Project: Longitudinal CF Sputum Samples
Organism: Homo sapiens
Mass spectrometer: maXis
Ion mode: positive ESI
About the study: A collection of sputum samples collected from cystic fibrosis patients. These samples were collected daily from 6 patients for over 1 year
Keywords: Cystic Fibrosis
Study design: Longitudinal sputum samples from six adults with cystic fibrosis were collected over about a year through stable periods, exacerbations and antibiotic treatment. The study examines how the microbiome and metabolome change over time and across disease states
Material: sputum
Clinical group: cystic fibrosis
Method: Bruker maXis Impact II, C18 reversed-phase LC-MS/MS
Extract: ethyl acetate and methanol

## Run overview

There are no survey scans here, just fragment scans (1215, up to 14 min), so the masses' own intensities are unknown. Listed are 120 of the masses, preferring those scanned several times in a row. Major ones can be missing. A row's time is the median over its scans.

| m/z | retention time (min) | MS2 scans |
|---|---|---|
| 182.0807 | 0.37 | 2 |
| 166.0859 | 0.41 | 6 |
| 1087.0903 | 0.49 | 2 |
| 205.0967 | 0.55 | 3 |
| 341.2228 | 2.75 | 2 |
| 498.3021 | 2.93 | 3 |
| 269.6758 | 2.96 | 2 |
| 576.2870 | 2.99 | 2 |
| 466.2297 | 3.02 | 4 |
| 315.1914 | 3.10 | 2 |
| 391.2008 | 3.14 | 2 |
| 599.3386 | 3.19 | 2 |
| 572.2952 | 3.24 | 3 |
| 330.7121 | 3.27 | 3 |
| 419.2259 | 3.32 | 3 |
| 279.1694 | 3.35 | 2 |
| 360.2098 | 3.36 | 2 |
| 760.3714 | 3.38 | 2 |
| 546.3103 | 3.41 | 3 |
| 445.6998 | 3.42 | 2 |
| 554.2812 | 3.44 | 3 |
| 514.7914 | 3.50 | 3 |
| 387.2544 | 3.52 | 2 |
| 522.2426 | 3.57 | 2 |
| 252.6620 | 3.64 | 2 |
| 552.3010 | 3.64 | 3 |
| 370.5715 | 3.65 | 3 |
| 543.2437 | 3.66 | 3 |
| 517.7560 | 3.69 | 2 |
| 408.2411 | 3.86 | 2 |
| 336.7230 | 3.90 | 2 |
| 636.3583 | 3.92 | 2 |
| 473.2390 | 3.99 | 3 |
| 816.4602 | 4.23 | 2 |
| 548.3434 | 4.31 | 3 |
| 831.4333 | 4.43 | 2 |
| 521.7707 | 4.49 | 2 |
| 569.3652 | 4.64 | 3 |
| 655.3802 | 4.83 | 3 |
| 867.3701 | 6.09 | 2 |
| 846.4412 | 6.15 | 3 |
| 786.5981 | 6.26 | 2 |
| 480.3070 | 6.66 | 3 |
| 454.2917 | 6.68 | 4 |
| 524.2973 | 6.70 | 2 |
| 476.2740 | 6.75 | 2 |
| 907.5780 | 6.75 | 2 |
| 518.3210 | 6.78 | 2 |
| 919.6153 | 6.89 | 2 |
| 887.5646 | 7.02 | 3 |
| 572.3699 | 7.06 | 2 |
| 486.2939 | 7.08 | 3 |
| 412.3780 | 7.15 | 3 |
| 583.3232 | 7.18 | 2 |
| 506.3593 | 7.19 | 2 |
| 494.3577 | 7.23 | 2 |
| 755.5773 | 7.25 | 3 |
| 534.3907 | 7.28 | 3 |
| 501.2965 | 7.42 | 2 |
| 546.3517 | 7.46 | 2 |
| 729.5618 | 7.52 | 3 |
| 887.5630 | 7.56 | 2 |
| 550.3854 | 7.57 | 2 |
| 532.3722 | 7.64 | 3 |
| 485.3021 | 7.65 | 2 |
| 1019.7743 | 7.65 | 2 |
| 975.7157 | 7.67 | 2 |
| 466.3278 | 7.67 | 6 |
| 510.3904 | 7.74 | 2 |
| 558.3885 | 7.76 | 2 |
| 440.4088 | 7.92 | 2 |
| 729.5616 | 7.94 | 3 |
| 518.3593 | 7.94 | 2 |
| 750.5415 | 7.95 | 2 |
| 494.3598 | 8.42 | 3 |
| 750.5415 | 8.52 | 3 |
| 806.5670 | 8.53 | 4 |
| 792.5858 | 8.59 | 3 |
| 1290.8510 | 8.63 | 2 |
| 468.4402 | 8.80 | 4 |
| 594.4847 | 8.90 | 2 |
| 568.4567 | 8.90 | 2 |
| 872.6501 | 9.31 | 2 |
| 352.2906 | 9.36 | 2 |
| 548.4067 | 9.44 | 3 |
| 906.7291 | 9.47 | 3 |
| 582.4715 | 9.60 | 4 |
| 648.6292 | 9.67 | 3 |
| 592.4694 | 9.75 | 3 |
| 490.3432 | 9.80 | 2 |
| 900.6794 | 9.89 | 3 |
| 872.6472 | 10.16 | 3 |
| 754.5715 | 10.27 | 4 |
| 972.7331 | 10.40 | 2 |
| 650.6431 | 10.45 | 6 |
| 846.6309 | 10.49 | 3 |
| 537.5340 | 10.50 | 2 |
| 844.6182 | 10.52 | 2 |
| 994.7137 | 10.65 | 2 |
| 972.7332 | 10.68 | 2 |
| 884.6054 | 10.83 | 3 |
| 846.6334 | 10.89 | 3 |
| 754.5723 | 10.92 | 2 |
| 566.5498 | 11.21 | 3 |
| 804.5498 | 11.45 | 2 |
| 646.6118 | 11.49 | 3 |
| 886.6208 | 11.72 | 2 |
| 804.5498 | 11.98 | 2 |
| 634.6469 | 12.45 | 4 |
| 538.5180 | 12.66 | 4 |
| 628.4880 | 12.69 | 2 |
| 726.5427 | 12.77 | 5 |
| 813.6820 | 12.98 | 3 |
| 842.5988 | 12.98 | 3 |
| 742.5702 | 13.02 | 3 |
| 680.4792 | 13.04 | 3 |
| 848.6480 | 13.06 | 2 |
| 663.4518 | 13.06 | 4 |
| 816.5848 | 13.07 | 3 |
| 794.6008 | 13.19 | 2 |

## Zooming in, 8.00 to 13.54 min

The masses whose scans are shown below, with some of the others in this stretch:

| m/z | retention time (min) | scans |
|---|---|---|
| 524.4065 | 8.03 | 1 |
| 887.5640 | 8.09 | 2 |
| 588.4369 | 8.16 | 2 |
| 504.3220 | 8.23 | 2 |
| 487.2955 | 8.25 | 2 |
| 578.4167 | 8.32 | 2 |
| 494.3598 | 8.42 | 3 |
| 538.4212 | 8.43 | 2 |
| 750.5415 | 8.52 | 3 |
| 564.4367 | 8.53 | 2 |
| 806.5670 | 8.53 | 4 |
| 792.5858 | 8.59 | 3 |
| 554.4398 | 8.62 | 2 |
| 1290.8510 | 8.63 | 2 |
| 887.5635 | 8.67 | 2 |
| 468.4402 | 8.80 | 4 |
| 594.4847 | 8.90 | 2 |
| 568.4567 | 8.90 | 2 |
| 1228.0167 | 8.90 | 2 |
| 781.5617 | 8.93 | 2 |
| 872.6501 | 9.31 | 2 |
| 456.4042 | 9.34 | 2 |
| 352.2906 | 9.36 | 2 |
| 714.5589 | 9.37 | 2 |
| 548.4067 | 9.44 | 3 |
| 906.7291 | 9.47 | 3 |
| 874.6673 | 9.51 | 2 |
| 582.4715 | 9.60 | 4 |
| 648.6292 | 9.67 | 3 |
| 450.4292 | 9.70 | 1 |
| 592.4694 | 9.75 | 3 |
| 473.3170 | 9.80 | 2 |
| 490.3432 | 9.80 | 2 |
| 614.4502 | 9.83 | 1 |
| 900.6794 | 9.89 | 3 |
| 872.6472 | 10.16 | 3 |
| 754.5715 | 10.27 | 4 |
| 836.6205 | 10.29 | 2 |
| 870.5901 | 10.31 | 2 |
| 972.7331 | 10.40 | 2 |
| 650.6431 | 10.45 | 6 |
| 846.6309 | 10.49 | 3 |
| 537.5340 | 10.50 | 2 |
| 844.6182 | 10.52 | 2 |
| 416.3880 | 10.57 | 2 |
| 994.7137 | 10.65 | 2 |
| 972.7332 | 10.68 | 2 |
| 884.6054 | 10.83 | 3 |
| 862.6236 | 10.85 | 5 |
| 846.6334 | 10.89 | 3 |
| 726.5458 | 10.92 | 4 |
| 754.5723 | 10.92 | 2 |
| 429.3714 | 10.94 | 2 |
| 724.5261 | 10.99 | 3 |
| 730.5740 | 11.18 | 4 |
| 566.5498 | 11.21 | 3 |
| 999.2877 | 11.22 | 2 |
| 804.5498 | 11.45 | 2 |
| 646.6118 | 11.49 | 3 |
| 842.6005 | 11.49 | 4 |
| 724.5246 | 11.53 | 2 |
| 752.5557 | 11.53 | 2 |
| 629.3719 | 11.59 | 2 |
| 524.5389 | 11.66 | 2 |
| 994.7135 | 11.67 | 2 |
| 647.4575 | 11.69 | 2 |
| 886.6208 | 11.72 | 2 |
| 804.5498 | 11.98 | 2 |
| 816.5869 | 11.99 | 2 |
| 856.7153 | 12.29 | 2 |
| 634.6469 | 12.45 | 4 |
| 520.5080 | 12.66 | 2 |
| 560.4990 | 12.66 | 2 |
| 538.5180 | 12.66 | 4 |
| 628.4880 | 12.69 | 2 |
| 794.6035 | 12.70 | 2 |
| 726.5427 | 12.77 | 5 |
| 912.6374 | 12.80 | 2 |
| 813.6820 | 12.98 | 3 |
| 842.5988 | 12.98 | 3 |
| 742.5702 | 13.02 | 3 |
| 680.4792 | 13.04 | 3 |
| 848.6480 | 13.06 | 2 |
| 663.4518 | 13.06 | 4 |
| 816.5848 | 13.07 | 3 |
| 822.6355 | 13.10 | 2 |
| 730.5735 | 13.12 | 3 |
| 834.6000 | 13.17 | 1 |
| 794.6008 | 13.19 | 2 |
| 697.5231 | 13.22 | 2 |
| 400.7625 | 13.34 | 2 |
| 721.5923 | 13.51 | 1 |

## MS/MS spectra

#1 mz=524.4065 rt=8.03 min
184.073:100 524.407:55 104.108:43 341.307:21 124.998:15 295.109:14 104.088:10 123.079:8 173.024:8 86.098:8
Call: Ion C27H59NO6P+, likely [M+H]+ of C27H58NO6P; structure open. (p = 0.99). Likely class: Glycerophospholipids.
Peak assignments: 123.079 C8H11O+ | 341.307 C24H39N+• | 524.407 precursor
Ranked candidates for C27H58NO6P [M+H]+: Edelfosine, CCCCCCCCCCCCCCCCCCOCC(COP(=O)([O-])OCC[N+](C)(C)C)OC 0.47 | PC(O-1:0/O-18:0), CCCCCCCCCCCCCCCCCCOC(COC)COP(=O)([O-])OCC[N+](C)(C)C 0.06 | not listed 0.47

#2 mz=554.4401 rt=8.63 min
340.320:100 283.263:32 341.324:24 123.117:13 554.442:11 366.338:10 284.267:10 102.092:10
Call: Composition C32H60NO6+; not identified further. (p = 0.96). Likely class: Fatty Acyls.
Peak assignments: 102.092 C5H12NO+ | 123.117 C9H15+ | 283.263 C18H35O2+ | 340.320 C21H42NO2+ | 554.442 precursor

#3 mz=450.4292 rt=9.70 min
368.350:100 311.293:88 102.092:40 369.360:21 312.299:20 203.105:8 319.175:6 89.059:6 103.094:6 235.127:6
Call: Composition C29H56NO2+; not identified further. (p = 0.97).
Peak assignments: 102.092 C5H12NO+ | 311.293 C20H39O2+ | 368.350 C23H46NO2+

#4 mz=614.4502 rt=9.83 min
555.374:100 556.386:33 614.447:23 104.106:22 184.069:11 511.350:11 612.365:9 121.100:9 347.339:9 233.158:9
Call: Ion formula probably C32H66NNaO6P+.

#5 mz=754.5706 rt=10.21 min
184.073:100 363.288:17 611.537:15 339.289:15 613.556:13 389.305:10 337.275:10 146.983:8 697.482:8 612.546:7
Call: Ion formula probably C43H81NO7P+. (p = 0.72). Likely class: Glycerophospholipids.
Peak assignments: 146.983 C4H4O4P+ | 339.289 C21H39O3+ | 363.288 C23H39O3+ | 389.305 C25H41O3+ | 611.537 C41H71O3+ | 612.546 C37H75NO3P+ | 613.556 C41H73O3+

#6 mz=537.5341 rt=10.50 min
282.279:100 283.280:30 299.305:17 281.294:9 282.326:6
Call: Ion C34H69N2O2+, likely [M+H]+ of C34H68N2O2; structure open. This scan alone may not settle the call. (p = 0.93).
Peak assignments: 281.294 C18H37N2+ | 282.279 C18H36NO+ | 299.305 C18H39N2O+
Ranked candidates for C34H68N2O2 [M+H]+: N-[2-(hexadecanoylamino)ethyl]hexadecanamide, CCCCCCCCCCCCCCCC(=O)NCCNC(=O)CCCCCCCCCCCCCCC 0.45 | not listed 0.55

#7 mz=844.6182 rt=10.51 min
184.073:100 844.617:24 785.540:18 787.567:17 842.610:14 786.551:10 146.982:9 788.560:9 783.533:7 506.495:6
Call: Ion formula probably C48H88NNaO7P+. (p = 0.52).
Peak assignments: 146.982 C2H5NaO4P+ | 786.551 C45H80NaO7P+•

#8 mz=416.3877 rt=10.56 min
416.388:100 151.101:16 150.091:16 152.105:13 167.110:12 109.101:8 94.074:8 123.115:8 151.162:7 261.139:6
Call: Ion formula probably C28H50NO+. This scan alone may not settle the call.

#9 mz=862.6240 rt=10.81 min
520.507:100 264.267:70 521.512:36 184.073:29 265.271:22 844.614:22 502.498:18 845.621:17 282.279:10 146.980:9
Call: A weak lead: Hex2Cer 34:1;O2, C46H87NO13, [M+H]+. (p = 0.60).
Peak assignments: 264.267 C18H34N+ | 282.279 C18H36NO+ | 502.498 C34H64NO+ | 520.507 C34H66NO2+ | 844.614 C46H86NO12+ | 845.621 C46H87NO12+•

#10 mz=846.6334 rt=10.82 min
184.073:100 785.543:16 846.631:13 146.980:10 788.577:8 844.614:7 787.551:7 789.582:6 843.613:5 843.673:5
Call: A weak lead: PC O-42:7, C50H88NO7P, [M+H]+. This scan alone may not settle the call. (p = 0.69)

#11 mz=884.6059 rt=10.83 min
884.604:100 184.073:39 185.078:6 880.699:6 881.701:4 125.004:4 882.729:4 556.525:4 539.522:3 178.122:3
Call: Unknown.

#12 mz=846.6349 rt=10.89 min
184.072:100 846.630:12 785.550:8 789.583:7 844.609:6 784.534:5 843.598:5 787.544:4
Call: A weak lead: PC O-42:7, C50H88NO7P, [M+H]+. This scan alone may not settle the call. (p = 0.69)

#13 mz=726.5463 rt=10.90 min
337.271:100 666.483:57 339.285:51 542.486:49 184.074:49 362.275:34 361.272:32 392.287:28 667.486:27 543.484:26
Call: Not annotated.

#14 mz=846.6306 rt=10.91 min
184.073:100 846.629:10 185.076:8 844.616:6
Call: Ion formula probably C48H90NNaO7P+. Another ion of the same compound would help confirm this. (p = 0.64)

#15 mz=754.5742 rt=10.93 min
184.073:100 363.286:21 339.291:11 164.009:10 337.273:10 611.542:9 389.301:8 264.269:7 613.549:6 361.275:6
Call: Ion formula probably C43H81NO7P+. (p = 0.89). Likely class: Glycerophospholipids.
Peak assignments: 264.269 C18H34N+ | 337.273 C21H37O3+ | 339.291 C24H37N+•

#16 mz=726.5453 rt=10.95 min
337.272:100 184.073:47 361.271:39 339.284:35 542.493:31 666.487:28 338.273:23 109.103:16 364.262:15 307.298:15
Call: Ion formula probably C41H77NO7P+. (p = 0.79). Likely class: Glycerophospholipids.
Peak assignments: 307.298 C21H39O+ | 337.272 C21H37O3+ | 364.262 C25H34NO+ | 542.493 C36H64NO2+

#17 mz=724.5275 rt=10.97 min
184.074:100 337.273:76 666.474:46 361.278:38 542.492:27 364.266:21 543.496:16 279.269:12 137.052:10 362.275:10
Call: Ion formula probably C41H75NO7P+. (p = 0.86). Likely class: Glycerophospholipids. This scan alone may not settle the call.
Peak assignments: 337.273 C21H37O3+ | 542.492 C36H64NO2+

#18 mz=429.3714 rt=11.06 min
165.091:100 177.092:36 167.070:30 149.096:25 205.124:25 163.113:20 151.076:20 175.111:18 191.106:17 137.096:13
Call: Ion formula probably C29H49O2+. (p = 0.58).
Peak assignments: 137.096 C9H13O+ | 149.096 C10H13O+ | 165.091 C10H13O2+ | 175.111 C12H15O+ | 191.106 C12H15O2+

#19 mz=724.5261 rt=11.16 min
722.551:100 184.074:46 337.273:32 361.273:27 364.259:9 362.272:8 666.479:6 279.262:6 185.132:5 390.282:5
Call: Ion C41H75NO7P+, likely [M+NH4]+ of C41H71O7P; structure open.

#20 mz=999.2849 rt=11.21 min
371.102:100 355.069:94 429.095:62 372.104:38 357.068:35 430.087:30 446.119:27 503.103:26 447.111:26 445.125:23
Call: Likely siloxane background ion. This scan alone may not settle the call. (p = 0.93)

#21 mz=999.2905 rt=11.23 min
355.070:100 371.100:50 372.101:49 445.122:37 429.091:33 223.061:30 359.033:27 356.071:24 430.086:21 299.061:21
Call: Likely siloxane background ion. (p = 0.95)

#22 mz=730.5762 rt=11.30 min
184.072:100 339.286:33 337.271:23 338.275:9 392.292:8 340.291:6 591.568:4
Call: Composition C41H81NO7P+; not identified further. (p = 0.95). Likely class: Glycerophospholipids. This scan alone may not settle the call.
Peak assignments: 392.292 C20H43NO4P+ | 591.568 C39H75O3+

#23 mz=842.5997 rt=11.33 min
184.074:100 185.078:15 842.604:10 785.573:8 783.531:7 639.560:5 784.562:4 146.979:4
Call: Ion formula probably C48H86NNaO7P+. Another ion of the same compound would help confirm this. (p = 0.79).
Peak assignments: 783.531 C45H77NaO7P+ | 842.604 precursor

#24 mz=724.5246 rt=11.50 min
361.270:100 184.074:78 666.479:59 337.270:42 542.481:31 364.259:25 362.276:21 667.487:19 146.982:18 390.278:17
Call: Ion formula probably C41H75NO7P+. This scan alone may not settle the call.

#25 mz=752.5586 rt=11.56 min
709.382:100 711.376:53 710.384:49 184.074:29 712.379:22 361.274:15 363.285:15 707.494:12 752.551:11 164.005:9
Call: Ion formula probably C43H79NO7P+. Much of the strong signal is not assigned to this ion.

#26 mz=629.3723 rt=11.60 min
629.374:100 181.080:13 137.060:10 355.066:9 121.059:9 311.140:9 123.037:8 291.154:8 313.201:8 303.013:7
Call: Ion formula probably C38H55NaO4P+. Another ion of the same compound would help confirm this.

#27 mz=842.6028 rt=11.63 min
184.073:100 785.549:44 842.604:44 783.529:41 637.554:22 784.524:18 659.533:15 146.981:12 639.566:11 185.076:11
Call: A weak lead: PC 42:7, C50H86NO8P, [M+H-H2O]+. (p = 0.58).
Peak assignments: 637.554 C43H73O3+ | 783.529 C47H76O7P+ | 784.524 C46H75NO7P+ | 842.604 precursor

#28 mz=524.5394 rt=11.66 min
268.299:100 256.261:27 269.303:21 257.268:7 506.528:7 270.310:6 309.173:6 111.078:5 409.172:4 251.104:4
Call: Ion C34H70NO2+, likely [M+H]+ of C34H69NO2; structure open. (p = 0.70).
Peak assignments: 268.299 C18H38N+ | 506.528 C34H68NO+

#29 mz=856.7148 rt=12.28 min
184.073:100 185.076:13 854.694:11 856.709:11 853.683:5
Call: Ion C50H99NO7P+, likely [M+H]+ of C50H98NO7P; structure open. (p = 0.75) Likely class: Glycerophospholipids.

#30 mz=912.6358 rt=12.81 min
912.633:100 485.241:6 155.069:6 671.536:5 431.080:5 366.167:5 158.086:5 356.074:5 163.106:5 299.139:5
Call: Ion formula probably C48H91NNaO13+. Another ion of the same compound would help confirm this.

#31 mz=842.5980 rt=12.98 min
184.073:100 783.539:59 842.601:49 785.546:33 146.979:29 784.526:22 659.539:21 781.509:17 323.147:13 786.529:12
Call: Ion formula probably C48H86NNaO7P+. Another ion of the same compound would help confirm this. (p = 0.60).
Peak assignments: 659.539 C45H71O3+ | 784.526 C44H76NNaO7P+ | 785.546 C45H79NaO7P+ | 842.601 precursor

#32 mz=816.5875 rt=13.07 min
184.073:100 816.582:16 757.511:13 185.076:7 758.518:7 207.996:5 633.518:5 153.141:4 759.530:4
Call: Ion C48H83NO7P+, likely [M+H]+ of C48H82NO7P; structure open. (p = 0.75). Likely class: Glycerophospholipids.
Peak assignments: 759.530 C45H76O7P+ | 816.582 precursor

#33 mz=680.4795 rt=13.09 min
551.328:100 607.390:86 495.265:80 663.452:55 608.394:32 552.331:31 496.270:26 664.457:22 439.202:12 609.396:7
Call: Tentatively Tris(2,4-di-tert-butylphenyl)phosphate, CC(C)(C)c1ccc(OP(=O)(Oc2ccc(C(C)(C)C)cc2C(C)(C)C)Oc2ccc(C(C)(C)C)cc2C(C)(C)C)c(C(C)(C)C)c1 (C42H63O4P, [M+NH4]+). (p = 0.63). Likely class: Organic phosphoric acids and derivatives.
Peak assignments: 439.202 C26H32O4P+ | 495.265 C30H40O4P+ | 551.328 C34H48O4P+ | 607.390 C38H56O4P+ | 663.452 C42H64O4P+
Ranked candidates for C42H63O4P [M+NH4]+: Tris(2,4-di-tert-butylphenyl)phosphate, CC(C)(C)c1ccc(OP(=O)(Oc2ccc(C(C)(C)C)cc2C(C)(C)C)Oc2ccc(C(C)(C)C)cc2C(C)(C)C)c(C(C)(C)C)c1 0.63 | not listed 0.37

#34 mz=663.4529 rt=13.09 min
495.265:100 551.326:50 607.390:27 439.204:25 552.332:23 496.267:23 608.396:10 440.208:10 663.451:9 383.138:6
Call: Elutes with scan 33, and the two masses fit one molecule, C42H63O4P, as [M+NH4]+ there and [M+H]+ here. Level 2: Tris(2,4-di-tert-butylphenyl)phosphate | C42H63O4P | [M+H]+ | CC(C)(C)c1ccc(OP(=O)(Oc2ccc(C(C)(C)C)cc2C(C)(C)C)Oc2ccc(C(C)(C)C)cc2C(C)(C)C)c(C(C)(C)C)c1. Compound class: Organic acids and derivatives / Organic phosphoric acids and derivatives.
Peak assignments: 383.138 C22H24O4P+ | 495.265 C30H40O4P+ | 551.326 C34H48O4P+ | 607.390 C38H56O4P+ | 663.451 precursor

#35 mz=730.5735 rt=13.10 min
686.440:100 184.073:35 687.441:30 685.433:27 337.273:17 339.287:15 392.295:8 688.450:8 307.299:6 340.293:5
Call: Composition C41H81NO7P+; not identified further. Much of the strong signal is not assigned to this ion.

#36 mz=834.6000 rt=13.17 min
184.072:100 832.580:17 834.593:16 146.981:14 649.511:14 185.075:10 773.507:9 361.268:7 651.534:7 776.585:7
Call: [M+H]+ of PC 40:6, C48H84NO8P. (p = 0.93).
Peak assignments: 651.534 C43H71O4+ | 834.593 precursor

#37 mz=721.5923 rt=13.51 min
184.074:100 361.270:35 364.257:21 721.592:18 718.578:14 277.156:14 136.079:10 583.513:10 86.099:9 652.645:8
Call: A weak lead: PC O-32:0, C40H82NO7P, [M+H]+. The selected precursor is its M+1 isotope peak. (p = 0.55)

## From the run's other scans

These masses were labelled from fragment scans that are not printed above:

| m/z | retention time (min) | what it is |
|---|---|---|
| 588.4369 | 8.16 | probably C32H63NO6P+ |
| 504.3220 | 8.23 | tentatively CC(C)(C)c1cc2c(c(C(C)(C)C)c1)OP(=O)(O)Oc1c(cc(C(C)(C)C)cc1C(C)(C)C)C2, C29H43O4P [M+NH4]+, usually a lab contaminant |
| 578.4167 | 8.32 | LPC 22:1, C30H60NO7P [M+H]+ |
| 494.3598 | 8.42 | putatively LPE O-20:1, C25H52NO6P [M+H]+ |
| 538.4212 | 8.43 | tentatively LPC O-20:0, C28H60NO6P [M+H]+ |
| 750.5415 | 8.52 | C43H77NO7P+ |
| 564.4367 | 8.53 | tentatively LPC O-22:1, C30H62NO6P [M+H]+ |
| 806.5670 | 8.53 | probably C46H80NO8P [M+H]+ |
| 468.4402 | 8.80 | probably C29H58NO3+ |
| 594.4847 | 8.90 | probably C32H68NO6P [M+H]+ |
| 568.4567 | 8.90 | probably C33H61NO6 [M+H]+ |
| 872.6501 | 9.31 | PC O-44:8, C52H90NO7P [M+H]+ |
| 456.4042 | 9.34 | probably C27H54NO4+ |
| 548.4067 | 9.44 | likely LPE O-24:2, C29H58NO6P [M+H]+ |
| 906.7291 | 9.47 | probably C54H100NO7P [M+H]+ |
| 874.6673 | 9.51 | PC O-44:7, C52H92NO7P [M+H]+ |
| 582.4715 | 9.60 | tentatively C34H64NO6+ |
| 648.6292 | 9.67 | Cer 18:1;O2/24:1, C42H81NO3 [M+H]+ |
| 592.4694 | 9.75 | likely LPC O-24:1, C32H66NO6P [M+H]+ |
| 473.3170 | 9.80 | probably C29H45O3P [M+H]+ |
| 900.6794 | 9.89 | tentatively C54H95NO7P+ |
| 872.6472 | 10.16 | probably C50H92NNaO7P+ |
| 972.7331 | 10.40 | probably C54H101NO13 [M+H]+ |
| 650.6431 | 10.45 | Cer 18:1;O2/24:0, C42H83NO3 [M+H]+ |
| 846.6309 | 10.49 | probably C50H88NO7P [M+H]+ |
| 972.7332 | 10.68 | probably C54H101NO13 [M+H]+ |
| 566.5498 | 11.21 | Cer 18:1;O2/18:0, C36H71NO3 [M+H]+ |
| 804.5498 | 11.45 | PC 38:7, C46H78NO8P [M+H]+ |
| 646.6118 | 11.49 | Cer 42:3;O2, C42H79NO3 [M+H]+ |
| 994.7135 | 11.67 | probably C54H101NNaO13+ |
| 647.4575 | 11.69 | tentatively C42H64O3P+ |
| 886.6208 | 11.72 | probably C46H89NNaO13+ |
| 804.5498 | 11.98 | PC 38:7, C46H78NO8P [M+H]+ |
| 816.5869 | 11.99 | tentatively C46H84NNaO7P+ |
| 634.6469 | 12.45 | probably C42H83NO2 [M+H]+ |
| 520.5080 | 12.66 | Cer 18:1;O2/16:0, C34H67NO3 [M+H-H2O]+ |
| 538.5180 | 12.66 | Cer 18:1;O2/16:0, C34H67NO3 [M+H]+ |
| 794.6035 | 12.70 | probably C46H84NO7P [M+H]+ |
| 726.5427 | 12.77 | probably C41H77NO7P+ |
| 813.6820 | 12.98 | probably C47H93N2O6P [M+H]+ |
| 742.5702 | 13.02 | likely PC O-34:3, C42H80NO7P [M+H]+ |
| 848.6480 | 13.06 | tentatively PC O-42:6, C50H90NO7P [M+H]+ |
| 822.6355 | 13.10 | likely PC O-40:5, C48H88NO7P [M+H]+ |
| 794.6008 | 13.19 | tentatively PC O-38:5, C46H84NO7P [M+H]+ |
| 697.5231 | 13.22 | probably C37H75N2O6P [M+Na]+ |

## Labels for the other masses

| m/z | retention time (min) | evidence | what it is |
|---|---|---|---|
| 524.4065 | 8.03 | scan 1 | probably C27H58NO6P [M+H]+ |
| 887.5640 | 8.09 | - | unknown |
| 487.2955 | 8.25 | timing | probably [M+H]+ of the molecule that gives 504.3220 (C29H43O4P), usually a lab contaminant |
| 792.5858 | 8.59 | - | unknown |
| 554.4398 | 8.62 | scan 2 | C32H60NO6+ |
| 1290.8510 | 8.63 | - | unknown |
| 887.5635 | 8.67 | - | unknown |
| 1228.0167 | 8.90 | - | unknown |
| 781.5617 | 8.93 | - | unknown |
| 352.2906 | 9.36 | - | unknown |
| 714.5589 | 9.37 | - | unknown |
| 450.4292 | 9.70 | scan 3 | C29H56NO2+ |
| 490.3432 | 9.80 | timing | probably [M+NH4]+ of the molecule that gives 473.3170 (C29H45O3P) |
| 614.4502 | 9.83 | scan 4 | tentatively C32H66NNaO6P+ |
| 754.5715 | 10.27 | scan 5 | tentatively C43H81NO7P+ |
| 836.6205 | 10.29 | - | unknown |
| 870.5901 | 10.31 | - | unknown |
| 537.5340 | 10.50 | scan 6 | probably C34H68N2O2 [M+H]+ |
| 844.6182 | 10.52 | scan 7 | tentatively C48H88NNaO7P+ |
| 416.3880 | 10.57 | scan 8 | tentatively C28H50NO+ |
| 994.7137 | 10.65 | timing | probably [M+Na]+ of the molecule that gives 972.7332 (C54H101NO13) |
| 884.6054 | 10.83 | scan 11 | unknown |
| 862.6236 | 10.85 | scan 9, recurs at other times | tentatively Hex2Cer 34:1;O2, C46H87NO13 [M+H]+ (perhaps background, or a peak's tail) |
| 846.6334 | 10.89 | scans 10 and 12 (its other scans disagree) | tentatively PC O-42:7, C50H88NO7P [M+H]+ |
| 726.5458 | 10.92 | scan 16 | tentatively C41H77NO7P+ |
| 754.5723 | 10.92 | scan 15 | tentatively C43H81NO7P+ |
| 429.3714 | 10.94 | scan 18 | tentatively C29H49O2+ |
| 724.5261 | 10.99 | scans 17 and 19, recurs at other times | probably C41H71O7P [M+NH4]+ (perhaps background, or a peak's tail) |
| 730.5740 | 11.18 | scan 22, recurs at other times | probably C41H81NO7P+ (perhaps background, or a peak's tail) |
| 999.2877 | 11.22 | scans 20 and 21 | probably a siloxane background ion |
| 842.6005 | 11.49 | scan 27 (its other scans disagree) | tentatively PC 42:7, C50H86NO8P [M+H-H2O]+ |
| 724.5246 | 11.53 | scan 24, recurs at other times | tentatively C41H75NO7P+ (perhaps background, or a peak's tail) |
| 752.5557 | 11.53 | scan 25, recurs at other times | tentatively C43H79NO7P+ (the spectrum may be mixed) (perhaps background, or a peak's tail) |
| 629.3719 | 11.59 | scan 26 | tentatively C38H55NaO4P+ |
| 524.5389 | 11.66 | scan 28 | probably C34H69NO2 [M+H]+ |
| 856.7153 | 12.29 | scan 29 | probably C50H98NO7P [M+H]+ |
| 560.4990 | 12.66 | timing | probably [M+Na]+ of the molecule that gives 538.5180 (Cer 18:1;O2/16:0) |
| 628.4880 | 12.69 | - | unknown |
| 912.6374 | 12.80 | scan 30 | tentatively C48H91NNaO13+ |
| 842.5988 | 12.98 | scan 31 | tentatively C48H86NNaO7P+ |
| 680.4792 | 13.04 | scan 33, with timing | probably [M+NH4]+ of the molecule that gives 663.4518 (putatively Tris(2,4-di-tert-butylphenyl)phosphate), usually a lab contaminant |
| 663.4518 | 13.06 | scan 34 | putatively Tris(2,4-di-tert-butylphenyl)phosphate, C42H63O4P [M+H]+, usually a lab contaminant |
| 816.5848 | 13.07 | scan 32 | probably C48H82NO7P [M+H]+ |
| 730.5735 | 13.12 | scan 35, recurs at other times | probably C41H81NO7P+ (the spectrum may be mixed) (perhaps background, or a peak's tail) |
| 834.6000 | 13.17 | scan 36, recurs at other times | PC 40:6, C48H84NO8P [M+H]+ (perhaps background, or a peak's tail) |
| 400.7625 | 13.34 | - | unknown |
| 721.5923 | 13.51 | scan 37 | perhaps an isotope peak of C40H83NO7P+ |

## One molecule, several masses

- At 8.23 min, 2 masses probably come from one molecule, tentatively CC(C)(C)c1cc2c(c(C(C)(C)C)c1)OP(=O)(O)Oc1c(cc(C(C)(C)C)cc1C(C)(C)C)C2 (C29H43O4P), usually a lab contaminant: 504.3220 [M+NH4]+ and 487.2955 [M+H]+.
- At 9.80 min, 2 masses probably come from one molecule, C29H45O3P: 473.3170 [M+H]+ and 490.3432 [M+NH4]+.
- At 10.68 min, 2 masses probably come from one molecule, C54H101NO13: 972.7332 [M+H]+ and 994.7137 [M+Na]+.
- At 12.66 min, 2 masses probably come from one molecule, Cer 18:1;O2/16:0 (C34H67NO3): 538.5180 [M+H]+ and 560.4990 [M+Na]+.
- At 13.06 min, 2 masses probably come from one molecule, putatively Tris(2,4-di-tert-butylphenyl)phosphate (C42H63O4P), usually a lab contaminant: 663.4518 [M+H]+ and 680.4792 [M+NH4]+.